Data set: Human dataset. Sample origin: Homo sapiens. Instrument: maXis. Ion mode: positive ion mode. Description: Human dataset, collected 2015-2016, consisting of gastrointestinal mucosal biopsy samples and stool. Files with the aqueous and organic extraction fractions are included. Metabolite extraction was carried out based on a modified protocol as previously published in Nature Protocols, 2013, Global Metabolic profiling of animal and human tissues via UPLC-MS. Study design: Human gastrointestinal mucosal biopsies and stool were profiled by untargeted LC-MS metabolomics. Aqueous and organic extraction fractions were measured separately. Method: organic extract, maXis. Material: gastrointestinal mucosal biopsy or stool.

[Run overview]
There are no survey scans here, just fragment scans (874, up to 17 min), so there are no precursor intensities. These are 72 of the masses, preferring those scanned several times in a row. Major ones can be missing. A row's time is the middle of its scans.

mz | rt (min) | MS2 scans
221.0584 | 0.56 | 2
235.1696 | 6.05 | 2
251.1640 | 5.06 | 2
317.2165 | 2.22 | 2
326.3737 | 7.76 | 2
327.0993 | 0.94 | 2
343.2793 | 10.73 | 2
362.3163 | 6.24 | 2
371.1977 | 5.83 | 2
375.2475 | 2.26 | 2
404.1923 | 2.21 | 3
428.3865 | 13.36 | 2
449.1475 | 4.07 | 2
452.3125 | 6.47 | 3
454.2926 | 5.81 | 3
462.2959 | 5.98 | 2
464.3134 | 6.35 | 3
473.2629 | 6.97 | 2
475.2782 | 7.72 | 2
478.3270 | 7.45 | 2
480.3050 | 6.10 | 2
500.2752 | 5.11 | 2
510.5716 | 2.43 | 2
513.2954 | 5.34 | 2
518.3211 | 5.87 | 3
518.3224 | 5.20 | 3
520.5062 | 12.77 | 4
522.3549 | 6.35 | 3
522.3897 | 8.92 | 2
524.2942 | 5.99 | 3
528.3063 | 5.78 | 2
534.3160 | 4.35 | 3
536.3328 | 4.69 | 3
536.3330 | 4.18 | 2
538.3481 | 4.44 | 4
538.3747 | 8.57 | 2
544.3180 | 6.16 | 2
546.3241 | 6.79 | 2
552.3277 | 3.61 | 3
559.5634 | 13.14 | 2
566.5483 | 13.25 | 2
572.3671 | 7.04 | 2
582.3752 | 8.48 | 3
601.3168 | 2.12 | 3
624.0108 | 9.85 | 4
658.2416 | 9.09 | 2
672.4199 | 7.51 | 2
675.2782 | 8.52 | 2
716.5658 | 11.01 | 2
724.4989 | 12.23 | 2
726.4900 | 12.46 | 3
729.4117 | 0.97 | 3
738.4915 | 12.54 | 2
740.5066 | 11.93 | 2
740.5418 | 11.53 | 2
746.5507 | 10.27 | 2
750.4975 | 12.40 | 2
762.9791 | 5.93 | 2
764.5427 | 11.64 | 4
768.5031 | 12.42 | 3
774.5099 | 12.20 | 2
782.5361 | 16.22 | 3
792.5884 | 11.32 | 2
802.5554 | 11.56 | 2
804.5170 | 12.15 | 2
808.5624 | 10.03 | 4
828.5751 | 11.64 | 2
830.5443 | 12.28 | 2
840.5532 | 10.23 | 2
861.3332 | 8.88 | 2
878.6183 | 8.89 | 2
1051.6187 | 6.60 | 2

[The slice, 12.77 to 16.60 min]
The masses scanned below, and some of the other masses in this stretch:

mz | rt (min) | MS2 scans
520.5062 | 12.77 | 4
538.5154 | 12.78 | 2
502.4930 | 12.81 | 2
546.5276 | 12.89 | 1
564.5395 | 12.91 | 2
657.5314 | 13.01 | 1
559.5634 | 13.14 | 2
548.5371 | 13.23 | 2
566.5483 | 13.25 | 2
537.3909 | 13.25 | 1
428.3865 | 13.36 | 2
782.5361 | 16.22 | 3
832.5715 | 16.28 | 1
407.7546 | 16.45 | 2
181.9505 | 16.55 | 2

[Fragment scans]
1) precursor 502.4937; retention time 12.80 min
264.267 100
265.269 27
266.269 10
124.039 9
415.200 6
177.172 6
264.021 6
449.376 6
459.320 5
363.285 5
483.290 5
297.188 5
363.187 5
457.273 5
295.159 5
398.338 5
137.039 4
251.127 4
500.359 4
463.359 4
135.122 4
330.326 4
Ion formula probably C34H64NO+. This scan alone may not settle the call. (p = 0.75).
Peak assignments: 264.267 C18H34N+

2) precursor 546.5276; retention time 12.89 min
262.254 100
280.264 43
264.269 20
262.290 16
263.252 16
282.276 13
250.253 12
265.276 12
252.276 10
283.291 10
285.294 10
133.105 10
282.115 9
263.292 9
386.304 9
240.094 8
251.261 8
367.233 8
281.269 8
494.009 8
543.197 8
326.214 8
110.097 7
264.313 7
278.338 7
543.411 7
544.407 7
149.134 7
Ion formula probably C36H68NO2+. This ion alone may not settle the call. (p = 0.81).
Peak assignments: 110.097 C7H12N+; 250.253 C17H32N+; 262.254 C18H32N+; 264.269 C18H34N+; 280.264 C18H34NO+; 282.276 C18H36NO+

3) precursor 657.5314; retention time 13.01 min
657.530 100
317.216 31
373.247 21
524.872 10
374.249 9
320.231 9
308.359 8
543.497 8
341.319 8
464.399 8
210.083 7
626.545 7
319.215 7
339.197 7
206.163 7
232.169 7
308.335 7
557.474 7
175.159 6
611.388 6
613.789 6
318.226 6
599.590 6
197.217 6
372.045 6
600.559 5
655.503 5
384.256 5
Ion formula probably C42H71O5+. What was isolated is the M+2 isotope of that ion.

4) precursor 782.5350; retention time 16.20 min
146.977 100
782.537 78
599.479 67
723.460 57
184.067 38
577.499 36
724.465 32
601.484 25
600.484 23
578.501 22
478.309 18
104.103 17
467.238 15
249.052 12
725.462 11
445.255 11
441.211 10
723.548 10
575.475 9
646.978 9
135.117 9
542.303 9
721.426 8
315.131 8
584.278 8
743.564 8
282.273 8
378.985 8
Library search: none. Formula: undetermined. Neutral losses: C3H9N to 723.460. By mass alone: 135.117 C10H15+.

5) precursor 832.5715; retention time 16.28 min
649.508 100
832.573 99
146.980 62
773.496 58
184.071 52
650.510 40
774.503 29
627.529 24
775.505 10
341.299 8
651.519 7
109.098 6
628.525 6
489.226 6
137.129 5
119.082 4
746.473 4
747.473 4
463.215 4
Ion formula probably C46H84NNaO8P+. (p = 0.61). Likely class: Glycerophospholipids.
Peak assignments: 146.980 C2H5NaO4P+; 746.473 C40H70NNaO8P+; 774.503 C42H74NNaO8P+; 832.573 C46H84NNaO8P+ precursor

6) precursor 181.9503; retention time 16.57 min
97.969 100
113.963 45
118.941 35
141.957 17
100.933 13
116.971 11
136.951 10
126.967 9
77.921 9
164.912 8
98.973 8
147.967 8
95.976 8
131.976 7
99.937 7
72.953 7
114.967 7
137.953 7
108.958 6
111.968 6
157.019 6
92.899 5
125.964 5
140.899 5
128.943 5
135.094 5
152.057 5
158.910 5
Likely inorganic or metal-containing ion. (p = 0.80)

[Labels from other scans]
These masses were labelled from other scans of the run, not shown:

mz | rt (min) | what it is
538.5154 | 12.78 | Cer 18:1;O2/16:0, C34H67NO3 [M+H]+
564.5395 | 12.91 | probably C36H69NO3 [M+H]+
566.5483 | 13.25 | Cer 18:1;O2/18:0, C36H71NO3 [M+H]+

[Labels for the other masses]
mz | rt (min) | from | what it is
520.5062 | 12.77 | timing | probably [M+H-H2O]+ of the molecule that gives 538.5154 (Cer 18:1;O2/16:0)
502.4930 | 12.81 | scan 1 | tentatively C34H64NO+
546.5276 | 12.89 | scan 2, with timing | probably [M+H-H2O]+ of the molecule that gives 564.5395 (C36H69NO3)
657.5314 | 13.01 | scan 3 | perhaps an isotope peak of C42H71O5+
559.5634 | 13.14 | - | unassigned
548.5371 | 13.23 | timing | probably [M+H-H2O]+ of the molecule that gives 566.5483 (Cer 18:1;O2/18:0)
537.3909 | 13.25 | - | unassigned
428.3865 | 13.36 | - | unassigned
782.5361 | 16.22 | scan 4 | unassigned
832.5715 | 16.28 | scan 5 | tentatively C46H84NNaO8P+
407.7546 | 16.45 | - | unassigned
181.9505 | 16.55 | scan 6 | probably an inorganic or metal-containing ion

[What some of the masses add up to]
- At 12.78 min, 2 masses probably come from one molecule, Cer 18:1;O2/16:0 (C34H67NO3): 538.5154 [M+H]+ and 520.5062 [M+H-H2O]+.
- At 12.91 min, 2 masses probably come from one molecule, C36H69NO3: 564.5395 [M+H]+ and 546.5276 [M+H-H2O]+.
- At 13.25 min, 2 masses probably come from one molecule, Cer 18:1;O2/18:0 (C36H71NO3): 566.5483 [M+H]+ and 548.5371 [M+H-H2O]+.